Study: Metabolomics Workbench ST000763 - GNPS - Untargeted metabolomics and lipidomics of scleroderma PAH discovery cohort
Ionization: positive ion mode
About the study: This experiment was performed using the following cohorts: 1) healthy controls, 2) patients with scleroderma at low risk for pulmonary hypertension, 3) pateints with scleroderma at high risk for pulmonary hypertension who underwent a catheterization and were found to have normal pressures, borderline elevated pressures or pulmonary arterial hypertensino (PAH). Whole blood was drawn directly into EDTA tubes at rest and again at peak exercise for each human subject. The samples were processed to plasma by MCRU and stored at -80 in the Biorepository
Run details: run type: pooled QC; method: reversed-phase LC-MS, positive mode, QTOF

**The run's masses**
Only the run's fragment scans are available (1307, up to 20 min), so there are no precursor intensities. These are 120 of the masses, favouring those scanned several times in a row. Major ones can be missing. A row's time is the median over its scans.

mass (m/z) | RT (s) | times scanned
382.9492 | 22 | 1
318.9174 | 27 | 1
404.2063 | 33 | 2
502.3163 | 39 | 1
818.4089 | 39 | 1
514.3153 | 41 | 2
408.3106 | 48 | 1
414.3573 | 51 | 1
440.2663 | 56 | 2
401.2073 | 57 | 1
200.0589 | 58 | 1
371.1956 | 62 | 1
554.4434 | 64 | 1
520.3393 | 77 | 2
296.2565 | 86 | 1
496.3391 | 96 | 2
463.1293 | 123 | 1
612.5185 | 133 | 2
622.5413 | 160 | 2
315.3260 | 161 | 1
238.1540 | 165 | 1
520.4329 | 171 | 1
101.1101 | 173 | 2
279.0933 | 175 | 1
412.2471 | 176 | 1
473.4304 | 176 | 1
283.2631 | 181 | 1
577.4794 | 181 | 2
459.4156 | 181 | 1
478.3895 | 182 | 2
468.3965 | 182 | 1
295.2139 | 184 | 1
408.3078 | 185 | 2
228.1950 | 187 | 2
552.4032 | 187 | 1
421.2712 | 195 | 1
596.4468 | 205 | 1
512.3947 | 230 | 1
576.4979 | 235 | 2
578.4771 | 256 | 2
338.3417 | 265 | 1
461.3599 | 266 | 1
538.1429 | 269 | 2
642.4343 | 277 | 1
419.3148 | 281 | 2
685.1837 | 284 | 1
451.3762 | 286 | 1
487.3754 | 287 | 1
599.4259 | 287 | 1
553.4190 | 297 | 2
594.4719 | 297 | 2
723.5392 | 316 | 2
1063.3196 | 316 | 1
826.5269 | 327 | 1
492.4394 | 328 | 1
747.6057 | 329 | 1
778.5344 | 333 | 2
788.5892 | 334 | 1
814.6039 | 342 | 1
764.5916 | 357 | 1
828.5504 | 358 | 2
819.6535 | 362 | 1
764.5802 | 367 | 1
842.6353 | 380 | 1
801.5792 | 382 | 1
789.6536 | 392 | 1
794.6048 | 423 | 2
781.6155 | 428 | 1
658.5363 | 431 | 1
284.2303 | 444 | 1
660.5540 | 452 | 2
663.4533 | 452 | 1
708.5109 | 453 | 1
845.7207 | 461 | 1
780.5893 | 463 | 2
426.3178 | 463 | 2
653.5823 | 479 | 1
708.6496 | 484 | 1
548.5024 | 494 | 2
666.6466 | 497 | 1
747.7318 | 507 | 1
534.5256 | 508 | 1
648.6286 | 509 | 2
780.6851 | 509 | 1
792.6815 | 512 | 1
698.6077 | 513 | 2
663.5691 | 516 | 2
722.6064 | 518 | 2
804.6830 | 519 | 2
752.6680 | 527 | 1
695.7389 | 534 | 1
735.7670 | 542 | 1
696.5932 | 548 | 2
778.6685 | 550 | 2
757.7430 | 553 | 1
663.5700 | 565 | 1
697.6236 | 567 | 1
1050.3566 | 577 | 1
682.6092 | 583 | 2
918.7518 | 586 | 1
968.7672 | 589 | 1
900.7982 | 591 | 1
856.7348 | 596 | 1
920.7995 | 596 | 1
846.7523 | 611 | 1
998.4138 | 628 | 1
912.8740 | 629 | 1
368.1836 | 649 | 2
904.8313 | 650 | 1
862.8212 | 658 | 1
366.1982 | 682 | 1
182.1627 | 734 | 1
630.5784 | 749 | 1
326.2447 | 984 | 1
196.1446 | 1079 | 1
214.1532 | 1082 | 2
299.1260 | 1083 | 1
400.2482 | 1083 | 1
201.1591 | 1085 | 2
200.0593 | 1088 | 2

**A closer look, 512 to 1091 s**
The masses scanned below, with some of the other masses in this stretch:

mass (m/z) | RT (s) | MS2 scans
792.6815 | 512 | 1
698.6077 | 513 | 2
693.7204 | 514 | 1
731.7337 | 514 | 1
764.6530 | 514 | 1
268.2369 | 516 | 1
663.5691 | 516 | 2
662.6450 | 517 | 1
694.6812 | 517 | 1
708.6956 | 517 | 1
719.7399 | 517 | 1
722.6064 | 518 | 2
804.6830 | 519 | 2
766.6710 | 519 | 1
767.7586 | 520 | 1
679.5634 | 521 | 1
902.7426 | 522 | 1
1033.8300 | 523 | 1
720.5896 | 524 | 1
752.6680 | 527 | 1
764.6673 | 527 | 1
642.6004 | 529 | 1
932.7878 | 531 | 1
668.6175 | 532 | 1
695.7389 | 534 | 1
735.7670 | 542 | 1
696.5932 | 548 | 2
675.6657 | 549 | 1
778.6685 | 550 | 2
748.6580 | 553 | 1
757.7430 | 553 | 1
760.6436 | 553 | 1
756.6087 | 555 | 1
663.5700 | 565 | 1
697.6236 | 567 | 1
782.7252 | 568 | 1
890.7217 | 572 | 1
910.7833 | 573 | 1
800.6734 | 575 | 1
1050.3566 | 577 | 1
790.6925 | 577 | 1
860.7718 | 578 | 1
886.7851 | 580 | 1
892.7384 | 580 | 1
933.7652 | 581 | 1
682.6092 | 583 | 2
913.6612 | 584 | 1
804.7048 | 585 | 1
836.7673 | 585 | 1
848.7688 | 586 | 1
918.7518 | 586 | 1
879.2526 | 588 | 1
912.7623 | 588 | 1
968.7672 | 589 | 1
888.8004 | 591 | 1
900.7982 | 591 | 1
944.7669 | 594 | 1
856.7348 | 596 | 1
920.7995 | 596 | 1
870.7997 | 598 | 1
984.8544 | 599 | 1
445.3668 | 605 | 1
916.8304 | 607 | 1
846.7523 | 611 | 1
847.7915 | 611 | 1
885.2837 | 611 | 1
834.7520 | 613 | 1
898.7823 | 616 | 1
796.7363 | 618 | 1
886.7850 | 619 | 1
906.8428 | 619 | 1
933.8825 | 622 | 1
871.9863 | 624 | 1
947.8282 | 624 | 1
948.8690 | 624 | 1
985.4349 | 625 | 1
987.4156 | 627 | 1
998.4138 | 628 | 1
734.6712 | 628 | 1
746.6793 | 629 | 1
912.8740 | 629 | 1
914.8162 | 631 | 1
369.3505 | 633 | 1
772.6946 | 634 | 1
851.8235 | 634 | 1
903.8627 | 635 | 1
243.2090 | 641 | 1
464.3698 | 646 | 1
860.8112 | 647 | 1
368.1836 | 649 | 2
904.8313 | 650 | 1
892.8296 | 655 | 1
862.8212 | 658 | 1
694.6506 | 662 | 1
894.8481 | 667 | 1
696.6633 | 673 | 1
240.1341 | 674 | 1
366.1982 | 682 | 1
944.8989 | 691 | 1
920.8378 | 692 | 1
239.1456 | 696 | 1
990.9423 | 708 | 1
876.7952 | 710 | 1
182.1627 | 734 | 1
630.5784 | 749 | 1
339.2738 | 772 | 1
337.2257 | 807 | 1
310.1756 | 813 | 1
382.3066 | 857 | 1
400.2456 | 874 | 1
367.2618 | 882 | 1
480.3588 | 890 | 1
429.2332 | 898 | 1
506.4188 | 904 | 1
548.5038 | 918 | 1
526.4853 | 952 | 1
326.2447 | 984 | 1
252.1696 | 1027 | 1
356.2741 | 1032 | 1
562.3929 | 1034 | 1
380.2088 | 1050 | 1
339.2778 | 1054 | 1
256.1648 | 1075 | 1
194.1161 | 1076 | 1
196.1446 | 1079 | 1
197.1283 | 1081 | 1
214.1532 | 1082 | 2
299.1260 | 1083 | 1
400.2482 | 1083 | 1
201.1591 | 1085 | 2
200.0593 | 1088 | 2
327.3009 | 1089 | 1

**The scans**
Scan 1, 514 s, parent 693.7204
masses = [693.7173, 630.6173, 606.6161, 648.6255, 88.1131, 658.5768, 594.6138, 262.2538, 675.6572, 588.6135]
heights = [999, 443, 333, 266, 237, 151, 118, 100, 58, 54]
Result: Likely inorganic or metal-containing ion. A better scan would help confirm this.

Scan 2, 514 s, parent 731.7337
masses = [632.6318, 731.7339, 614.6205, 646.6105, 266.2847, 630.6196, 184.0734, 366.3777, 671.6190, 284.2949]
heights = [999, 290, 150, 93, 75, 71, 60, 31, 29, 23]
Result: Candidate ion formulas, none certain: C48H95N2O2+ 0.13.

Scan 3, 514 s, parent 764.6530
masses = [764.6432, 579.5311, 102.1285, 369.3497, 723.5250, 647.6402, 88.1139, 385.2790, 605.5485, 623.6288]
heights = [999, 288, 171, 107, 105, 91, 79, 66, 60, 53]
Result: Low-mass fragments fit 102.1285 C6H16N+.

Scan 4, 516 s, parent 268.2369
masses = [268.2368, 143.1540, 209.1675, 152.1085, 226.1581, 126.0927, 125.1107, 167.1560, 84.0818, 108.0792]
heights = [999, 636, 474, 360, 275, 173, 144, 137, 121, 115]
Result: Low-mass fragments fit 143.1540 C8H19N2+.

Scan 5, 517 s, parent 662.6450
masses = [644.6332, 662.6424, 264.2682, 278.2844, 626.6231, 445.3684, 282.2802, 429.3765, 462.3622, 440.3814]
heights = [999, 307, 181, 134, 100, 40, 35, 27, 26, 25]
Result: Tentatively the lipid Cer 43:2;O2 (C43H83NO3, [M+H]+).
Peaks:
- 662.6424: C43H84NO3+ (precursor)
- 644.6332: C43H82NO2+
- 626.6231: C43H80NO+
- 278.2844: C19H36N+
- 264.2682: C18H34N+

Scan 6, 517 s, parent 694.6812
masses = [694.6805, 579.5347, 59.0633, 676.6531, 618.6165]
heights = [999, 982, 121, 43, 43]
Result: Likely inorganic or metal-containing ion.

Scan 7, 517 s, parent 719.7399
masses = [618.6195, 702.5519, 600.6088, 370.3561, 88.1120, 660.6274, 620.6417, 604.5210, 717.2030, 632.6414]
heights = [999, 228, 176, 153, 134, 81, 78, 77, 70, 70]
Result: Low-mass fragments fit 88.1120 C5H14N+. Candidate ion formulas, none certain: C47H95N2O2+ 0.24.

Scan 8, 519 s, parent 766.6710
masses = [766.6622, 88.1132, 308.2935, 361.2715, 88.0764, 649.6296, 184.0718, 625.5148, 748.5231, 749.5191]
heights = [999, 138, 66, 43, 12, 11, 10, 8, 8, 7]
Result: Low-mass fragments fit 88.1132 C5H14N+, 88.0764 C4H10NO+.

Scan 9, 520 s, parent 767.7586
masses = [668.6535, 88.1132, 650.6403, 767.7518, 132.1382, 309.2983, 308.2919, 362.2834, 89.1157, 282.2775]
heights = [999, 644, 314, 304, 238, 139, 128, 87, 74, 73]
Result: Low-mass fragments fit 132.1382 C7H18NO+, 88.1132 C5H14N+.

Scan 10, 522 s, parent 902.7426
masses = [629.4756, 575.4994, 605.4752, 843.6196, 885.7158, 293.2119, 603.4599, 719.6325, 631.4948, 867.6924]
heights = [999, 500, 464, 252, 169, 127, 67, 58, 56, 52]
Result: Ion formula probably C55H100NO8+.
Peaks:
- 885.7158: C55H97O8+
- 631.4948: C39H67O6+
- 629.4756: C39H65O6+
- 605.4752: C37H65O6+
- 603.4599: C37H63O6+
- 293.2119: C18H29O3+

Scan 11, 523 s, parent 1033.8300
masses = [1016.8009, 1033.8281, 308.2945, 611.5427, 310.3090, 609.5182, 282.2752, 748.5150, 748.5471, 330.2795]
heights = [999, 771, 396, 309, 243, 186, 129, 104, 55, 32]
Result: Ion formula probably C61H114N2O8P+.
Peaks:
- 1033.8281: C61H114N2O8P+ (precursor)
- 1016.8009: C61H111NO8P+
- 748.5150: C42H73N2O7P+•
- 310.3090: C20H40NO+
- 308.2945: C20H38NO+
Chance of each structure for C61H110NO8P [M+NH4]+:
- CCC=CCC=CCC=CCC=CCC=CCCCCCCCCCCCCCCCCCCCCCC(=O)OCC(O)COP(=O)(O)OCCNC(=O)CCCCCCCCCC=CCCCCCC, p=0.14
- CCCCC=CCCCCCCCCCCCCOCC(COP(=O)(O)OCCNC(=O)CCCCCCCCCC=CCCCCCC)OC(=O)CCCC=CCC=CCC=CCC=CCCCCC, p=0.12
- something else, p=0.74

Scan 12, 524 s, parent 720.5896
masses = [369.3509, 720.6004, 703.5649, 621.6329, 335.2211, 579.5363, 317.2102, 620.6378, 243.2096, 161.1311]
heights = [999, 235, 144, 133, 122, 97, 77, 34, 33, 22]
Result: Tentatively CCCCCC(O)C=CC1C(=O)C=CC1CC=CCCCC(=O)OC1CCC2(C)C(=CCC3C2CCC2(C)C(C(C)CCCC(C)C)CCC32)C1 (C47H74O4, [M+NH4]+). Class: Steroids and steroid derivatives.
Peaks:
- 720.6004: C47H78NO4+ (precursor)
- 703.5649: C47H75O4+
- 579.5363: C37H71O4+
- 369.3509: C27H45+
- 335.2211: C20H31O4+
- 317.2102: C20H29O3+
Chance of each structure for C47H74O4 [M+NH4]+:
- CCCCCC(O)C=CC1C(=O)C=CC1CC=CCCCC(=O)OC1CCC2(C)C(=CCC3C2CCC2(C)C(C(C)CCCC(C)C)CCC32)C1, p=0.61
- something else, p=0.39

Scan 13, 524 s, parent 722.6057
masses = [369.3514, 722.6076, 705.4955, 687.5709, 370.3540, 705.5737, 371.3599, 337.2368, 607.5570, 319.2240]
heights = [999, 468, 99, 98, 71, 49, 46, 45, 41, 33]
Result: Likely the lipid CE 20:4;O2 (C47H76O4, [M+NH4]+).
Peaks:
- 722.6076: C47H80NO4+ (precursor)
- 687.5709: C47H75O3+
- 369.3514: C27H45+
- 337.2368: C20H33O4+

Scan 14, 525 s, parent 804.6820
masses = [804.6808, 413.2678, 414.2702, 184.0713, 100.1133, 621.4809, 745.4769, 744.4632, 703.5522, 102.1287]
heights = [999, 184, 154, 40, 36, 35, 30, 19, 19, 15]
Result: Ion formula probably C46H95NO7P+. A better scan would help confirm this.

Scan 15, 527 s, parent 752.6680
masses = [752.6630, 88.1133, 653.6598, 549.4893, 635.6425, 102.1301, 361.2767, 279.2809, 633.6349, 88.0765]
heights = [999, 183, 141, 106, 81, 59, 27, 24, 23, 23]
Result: Low-mass fragments fit 88.0765 C4H10NO+.

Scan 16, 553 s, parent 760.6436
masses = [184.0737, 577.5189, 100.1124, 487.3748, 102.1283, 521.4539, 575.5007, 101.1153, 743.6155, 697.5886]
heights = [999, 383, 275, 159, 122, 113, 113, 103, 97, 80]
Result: Low-mass fragments fit 102.1283 C6H16N+, 100.1124 C6H14N+.

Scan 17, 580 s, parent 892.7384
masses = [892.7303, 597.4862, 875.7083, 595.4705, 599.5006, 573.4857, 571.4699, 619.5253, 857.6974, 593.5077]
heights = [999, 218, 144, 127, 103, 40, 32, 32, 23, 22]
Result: [M+NH4]+ of TG 54:8, C57H94O6 (rule-based lipid annotation).
Peaks:
- 892.7303: C57H98NO6+ (precursor)
- 875.7083: C57H95O6+
- 599.5006: C39H67O4+
- 597.4862: C39H65O4+
- 595.4705: C39H63O4+
- 573.4857: C37H65O4+
- 571.4699: C37H63O4+

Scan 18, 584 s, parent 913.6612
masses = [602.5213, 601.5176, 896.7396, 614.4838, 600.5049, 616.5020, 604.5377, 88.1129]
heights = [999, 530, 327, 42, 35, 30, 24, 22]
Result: Appears at about the same time as scan 17, and the two masses fit one molecule, C57H94O6, as [M+NH4]+ there and [M+K]+ here. The ion is then C57H94KO6+.
Peaks:
- 602.5213: C41H71K+•
- 601.5176: C39H69O4+

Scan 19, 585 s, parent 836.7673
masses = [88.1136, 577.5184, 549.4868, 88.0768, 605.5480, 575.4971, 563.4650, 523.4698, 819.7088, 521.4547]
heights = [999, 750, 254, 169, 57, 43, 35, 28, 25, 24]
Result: Composition C52H102NO6+; not identified further. Class: Glycerolipids.
Peaks:
- 605.5480: C39H73O4+
- 577.5184: C37H69O4+
- 549.4868: C35H65O4+

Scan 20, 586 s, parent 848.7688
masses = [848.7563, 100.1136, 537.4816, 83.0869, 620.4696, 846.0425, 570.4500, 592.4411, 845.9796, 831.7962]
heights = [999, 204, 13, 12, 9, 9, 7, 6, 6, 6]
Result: Composition C53H102NO6+; not identified further.

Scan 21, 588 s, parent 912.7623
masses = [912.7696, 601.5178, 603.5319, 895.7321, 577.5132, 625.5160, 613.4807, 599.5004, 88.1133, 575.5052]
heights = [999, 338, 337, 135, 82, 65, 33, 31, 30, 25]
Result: Ion formula probably C57H102NO7+.
Peaks:
- 912.7696: C57H102NO7+ (precursor)
- 625.5160: C41H69O4+
- 613.4807: C39H65O5+
- 603.5319: C39H71O4+
- 601.5178: C39H69O4+
- 575.5052: C37H67O4+

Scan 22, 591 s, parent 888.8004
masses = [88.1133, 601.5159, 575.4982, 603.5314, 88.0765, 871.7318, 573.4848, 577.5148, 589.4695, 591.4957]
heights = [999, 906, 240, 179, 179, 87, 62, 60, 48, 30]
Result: Ion formula probably C56H106NO6+. A better scan would help confirm this.

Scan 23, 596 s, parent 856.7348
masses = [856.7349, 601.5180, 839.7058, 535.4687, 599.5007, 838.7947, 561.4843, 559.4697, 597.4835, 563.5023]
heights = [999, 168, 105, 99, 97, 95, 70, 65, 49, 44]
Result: Composition C54H98NO6+; not identified further.

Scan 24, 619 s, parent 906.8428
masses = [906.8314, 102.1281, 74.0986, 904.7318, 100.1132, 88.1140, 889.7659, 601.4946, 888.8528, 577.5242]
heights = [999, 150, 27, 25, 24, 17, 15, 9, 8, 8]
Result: Ion formula probably C57H112NO6+. A better scan would help confirm this.

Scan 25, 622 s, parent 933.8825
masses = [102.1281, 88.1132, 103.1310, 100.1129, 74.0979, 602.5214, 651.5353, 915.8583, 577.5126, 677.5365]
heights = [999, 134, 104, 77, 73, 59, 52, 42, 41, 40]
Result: Low-mass fragments fit 102.1281 C6H16N+, 100.1129 C6H14N+, 88.1132 C5H14N+.

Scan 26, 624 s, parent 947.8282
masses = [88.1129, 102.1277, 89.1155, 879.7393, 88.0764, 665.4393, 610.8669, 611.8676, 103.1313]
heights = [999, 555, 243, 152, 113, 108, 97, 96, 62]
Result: Low-mass fragments fit 102.1277 C6H16N+, 88.1129 C5H14N+, 88.0764 C4H10NO+.

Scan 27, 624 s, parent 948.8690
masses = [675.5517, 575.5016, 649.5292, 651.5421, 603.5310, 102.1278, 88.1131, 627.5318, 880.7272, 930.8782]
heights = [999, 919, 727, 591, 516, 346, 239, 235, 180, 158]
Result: Low-mass fragments fit 102.1278 C6H16N+, 88.1131 C5H14N+.

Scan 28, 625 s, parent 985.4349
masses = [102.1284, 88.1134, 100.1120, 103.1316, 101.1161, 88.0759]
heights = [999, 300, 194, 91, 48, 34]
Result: Low-mass fragments fit 102.1284 C6H16N+, 100.1120 C6H14N+.

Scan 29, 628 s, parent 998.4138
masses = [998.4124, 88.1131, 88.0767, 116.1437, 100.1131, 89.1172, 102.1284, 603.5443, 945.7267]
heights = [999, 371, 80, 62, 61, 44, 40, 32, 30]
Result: Low-mass fragments fit 116.1437 C7H18N+, 102.1284 C6H16N+, 100.1131 C6H14N+, 88.1131 C5H14N+, 88.0767 C4H10NO+.

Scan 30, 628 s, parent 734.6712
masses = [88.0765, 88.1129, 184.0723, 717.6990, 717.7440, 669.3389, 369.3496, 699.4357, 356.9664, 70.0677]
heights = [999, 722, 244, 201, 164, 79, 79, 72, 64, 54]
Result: Low-mass fragments fit 88.1129 C5H14N+, 88.0765 C4H10NO+.

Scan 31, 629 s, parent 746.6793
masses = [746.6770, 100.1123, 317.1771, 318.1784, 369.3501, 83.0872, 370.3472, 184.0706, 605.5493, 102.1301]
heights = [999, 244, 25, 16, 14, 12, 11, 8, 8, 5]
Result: Ion formula probably C51H88NO2+. A better scan would help confirm this.
Peaks:
- 746.6770: C51H88NO2+ (precursor)
- 370.3472: C26H44N+
- 369.3501: C27H45+

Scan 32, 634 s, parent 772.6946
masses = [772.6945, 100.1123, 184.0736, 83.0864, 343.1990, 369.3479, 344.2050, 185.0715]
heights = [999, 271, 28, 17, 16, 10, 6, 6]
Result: Low-mass fragments fit 100.1123 C6H14N+, 83.0864 C6H11+.

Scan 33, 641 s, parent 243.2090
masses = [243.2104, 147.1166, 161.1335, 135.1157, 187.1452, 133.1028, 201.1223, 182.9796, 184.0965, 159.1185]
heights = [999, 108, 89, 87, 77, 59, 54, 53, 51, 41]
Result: Ion formula probably C18H27+. A better scan would help confirm this.

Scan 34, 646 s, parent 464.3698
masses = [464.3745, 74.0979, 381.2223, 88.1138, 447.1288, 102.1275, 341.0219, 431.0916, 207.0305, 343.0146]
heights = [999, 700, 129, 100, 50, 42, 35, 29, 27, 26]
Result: Ion formula probably C28H50NO4+. A better scan would help confirm this.

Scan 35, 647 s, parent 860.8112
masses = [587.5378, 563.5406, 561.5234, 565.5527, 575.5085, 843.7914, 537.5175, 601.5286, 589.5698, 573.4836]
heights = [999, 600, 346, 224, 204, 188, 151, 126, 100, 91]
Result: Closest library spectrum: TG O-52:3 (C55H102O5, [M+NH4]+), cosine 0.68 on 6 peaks; too weak to name it.

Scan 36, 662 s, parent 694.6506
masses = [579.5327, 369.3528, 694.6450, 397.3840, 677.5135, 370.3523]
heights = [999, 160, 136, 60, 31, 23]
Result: Ion formula probably C47H84NO2+. A better scan would help confirm this.

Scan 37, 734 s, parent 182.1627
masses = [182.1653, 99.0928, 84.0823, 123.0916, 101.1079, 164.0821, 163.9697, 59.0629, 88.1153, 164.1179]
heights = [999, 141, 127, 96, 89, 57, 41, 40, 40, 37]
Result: Low-mass fragments fit 101.1079 C5H13N2+.

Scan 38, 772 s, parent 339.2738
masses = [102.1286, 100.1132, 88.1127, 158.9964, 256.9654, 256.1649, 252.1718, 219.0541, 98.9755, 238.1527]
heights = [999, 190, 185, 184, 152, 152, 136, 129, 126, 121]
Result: Low-mass fragments fit 102.1286 C6H16N+, 100.1132 C6H14N+, 88.1127 C5H14N+.

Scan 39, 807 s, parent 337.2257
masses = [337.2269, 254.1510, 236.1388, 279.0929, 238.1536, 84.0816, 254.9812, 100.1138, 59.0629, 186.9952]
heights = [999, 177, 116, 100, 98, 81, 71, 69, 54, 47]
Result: Low-mass fragments fit 84.0816 C5H10N+.

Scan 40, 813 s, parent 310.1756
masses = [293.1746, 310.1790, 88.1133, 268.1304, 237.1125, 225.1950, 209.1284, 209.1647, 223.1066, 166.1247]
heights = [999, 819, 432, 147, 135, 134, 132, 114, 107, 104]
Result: Neutral losses: C3H6 to 268.1304.

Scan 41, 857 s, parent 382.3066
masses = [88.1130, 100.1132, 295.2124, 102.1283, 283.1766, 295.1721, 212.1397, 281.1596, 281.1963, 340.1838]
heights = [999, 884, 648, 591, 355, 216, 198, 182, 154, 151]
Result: Low-mass fragments fit 102.1283 C6H16N+, 100.1132 C6H14N+, 88.1130 C5H14N+.

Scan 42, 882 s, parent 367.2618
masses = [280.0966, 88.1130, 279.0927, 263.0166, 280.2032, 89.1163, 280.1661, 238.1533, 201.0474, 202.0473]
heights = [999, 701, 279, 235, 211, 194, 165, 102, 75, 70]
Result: Low-mass fragments fit 88.1130 C5H14N+.

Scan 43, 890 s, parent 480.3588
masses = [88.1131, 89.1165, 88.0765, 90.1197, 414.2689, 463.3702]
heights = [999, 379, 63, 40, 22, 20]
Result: Low-mass fragments fit 88.1131 C5H14N+, 88.0765 C4H10NO+.

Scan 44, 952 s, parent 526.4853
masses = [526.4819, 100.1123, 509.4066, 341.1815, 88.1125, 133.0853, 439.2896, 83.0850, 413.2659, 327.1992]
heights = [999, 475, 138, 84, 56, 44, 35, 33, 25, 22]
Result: Low-mass fragments fit 100.1123 C6H14N+, 88.1125 C5H14N+, 83.0850 C6H11+. Candidate ion formulas, none certain: C32H64NO4+ 0.42.

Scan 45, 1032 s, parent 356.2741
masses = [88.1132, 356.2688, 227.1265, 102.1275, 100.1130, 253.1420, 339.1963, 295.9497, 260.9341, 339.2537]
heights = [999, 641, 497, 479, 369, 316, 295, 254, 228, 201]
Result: Low-mass fragments fit 102.1275 C6H16N+, 100.1130 C6H14N+, 88.1132 C5H14N+.

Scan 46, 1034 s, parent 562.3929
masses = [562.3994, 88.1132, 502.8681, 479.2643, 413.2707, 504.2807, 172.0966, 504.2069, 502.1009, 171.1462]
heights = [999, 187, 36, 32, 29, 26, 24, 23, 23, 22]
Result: Low-mass fragments fit 88.1132 C5H14N+.

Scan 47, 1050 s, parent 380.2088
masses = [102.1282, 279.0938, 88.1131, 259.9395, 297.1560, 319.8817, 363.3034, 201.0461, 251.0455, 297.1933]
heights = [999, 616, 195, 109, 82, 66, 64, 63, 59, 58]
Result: Low-mass fragments fit 102.1282 C6H16N+, 88.1131 C5H14N+.

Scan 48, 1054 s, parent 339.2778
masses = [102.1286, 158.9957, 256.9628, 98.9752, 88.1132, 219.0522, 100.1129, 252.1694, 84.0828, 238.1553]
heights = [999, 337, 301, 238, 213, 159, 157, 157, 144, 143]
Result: Low-mass fragments fit 102.1286 C6H16N+, 100.1129 C6H14N+, 88.1132 C5H14N+.

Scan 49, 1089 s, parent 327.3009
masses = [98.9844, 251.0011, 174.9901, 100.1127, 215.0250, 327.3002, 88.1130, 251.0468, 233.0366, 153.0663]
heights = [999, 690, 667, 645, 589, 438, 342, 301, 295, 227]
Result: Low-mass fragments fit 100.1127 C6H14N+, 88.1130 C5H14N+.

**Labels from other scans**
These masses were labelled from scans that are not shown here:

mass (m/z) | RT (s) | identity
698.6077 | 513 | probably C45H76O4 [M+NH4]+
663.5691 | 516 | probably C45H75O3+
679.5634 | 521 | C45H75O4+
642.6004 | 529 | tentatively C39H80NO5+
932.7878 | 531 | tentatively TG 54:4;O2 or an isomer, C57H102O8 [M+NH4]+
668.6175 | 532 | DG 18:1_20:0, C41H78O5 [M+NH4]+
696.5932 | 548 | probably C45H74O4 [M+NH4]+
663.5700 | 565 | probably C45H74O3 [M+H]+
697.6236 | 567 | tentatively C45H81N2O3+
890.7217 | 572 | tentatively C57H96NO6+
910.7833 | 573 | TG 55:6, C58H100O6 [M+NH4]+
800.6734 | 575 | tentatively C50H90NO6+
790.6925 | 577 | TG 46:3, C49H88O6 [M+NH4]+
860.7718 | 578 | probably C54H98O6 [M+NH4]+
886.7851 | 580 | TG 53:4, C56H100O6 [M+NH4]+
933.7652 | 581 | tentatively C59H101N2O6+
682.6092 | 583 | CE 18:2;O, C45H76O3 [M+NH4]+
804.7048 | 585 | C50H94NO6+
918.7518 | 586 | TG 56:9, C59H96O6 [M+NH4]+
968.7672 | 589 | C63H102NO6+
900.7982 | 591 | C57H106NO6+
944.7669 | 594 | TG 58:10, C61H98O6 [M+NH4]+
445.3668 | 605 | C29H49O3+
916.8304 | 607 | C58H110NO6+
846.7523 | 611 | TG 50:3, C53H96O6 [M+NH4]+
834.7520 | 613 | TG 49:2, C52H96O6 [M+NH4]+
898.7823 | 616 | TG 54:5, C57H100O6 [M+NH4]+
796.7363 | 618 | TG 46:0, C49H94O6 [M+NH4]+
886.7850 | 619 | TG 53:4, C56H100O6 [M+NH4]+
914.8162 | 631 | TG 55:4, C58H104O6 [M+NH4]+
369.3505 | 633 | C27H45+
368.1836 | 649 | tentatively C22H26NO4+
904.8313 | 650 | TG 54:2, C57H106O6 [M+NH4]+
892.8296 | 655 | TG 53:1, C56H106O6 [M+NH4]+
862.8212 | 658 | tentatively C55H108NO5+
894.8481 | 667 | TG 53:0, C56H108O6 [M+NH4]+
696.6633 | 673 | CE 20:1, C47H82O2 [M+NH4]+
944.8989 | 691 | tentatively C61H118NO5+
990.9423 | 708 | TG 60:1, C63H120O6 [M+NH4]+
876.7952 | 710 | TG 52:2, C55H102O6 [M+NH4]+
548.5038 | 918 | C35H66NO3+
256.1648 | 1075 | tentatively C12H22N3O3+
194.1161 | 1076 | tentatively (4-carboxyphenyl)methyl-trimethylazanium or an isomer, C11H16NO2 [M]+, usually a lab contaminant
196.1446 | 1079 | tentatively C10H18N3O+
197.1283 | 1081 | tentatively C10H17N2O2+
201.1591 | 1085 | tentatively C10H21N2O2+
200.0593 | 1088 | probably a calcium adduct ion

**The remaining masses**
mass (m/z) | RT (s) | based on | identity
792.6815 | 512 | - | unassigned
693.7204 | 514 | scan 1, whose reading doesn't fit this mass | unassigned
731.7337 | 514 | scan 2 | unassigned
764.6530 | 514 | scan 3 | unassigned
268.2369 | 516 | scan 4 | unassigned
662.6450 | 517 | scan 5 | tentatively Cer 43:2;O2, C43H83NO3 [M+H]+
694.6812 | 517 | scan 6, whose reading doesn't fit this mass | unassigned
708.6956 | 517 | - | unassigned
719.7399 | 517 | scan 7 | unassigned
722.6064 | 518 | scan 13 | likely CE 20:4;O2, C47H76O4 [M+NH4]+
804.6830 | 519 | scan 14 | tentatively C46H95NO7P+
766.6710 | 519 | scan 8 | unassigned
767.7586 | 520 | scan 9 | unassigned
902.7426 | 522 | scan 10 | tentatively C55H100NO8+
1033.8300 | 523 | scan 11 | tentatively C61H114N2O8P+
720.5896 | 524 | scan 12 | tentatively CCCCCC(O)C=CC1C(=O)C=CC1CC=CCCCC(=O)OC1CCC2(C)C(=CCC3C2CCC2(C)C(C(C)CCCC(C)C)CCC32)C1, C47H74O4 [M+NH4]+
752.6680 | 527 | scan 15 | unassigned
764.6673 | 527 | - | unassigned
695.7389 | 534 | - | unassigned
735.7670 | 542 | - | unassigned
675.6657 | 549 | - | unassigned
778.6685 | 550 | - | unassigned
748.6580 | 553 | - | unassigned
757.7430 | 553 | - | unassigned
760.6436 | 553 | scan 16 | unassigned
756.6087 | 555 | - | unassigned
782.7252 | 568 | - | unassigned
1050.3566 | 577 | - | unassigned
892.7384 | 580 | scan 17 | TG 54:8, C57H94O6 [M+NH4]+
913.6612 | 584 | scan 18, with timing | probably [M+K]+ of the molecule that gives 892.7384 (TG 54:8)
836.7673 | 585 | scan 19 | C52H102NO6+
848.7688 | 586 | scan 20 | probably C53H102NO6+
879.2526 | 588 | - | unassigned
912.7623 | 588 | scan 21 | tentatively C57H102NO7+
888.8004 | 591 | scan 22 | tentatively C56H106NO6+
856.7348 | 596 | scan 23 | probably C54H98NO6+
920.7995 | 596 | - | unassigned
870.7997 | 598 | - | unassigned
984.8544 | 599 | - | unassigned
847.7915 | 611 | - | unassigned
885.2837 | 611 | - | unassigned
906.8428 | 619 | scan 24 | tentatively C57H112NO6+
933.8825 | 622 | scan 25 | unassigned
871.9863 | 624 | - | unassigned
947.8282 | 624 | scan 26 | unassigned
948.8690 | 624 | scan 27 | unassigned
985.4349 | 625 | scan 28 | unassigned
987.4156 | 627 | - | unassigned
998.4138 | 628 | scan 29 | unassigned
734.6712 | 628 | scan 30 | unassigned
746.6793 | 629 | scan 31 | tentatively C51H88NO2+
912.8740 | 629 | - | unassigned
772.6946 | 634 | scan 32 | unassigned
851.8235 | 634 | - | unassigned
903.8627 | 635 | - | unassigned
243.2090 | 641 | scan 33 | tentatively C18H27+
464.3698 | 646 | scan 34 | tentatively C28H50NO4+
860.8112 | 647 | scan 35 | unassigned
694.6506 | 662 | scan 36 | tentatively C47H84NO2+
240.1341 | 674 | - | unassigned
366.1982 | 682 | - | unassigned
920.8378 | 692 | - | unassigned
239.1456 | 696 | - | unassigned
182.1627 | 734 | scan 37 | unassigned
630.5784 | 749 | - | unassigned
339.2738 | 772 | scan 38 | unassigned
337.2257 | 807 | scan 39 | unassigned
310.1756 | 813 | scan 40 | unassigned
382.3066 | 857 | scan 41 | unassigned
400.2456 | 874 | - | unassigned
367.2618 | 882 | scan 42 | unassigned
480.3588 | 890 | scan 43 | unassigned
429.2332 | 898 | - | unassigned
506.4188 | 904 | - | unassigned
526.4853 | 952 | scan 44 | unassigned
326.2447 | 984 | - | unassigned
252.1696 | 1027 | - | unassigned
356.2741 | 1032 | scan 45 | unassigned
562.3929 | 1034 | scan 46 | unassigned
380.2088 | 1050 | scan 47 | unassigned
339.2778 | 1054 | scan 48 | unassigned
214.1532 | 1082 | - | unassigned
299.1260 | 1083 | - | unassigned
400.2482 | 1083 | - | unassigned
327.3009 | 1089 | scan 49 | unassigned

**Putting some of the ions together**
- At 580 s, 2 masses probably come from one molecule, TG 54:8 (C57H94O6): 892.7384 [M+NH4]+ and 913.6612 [M+K]+.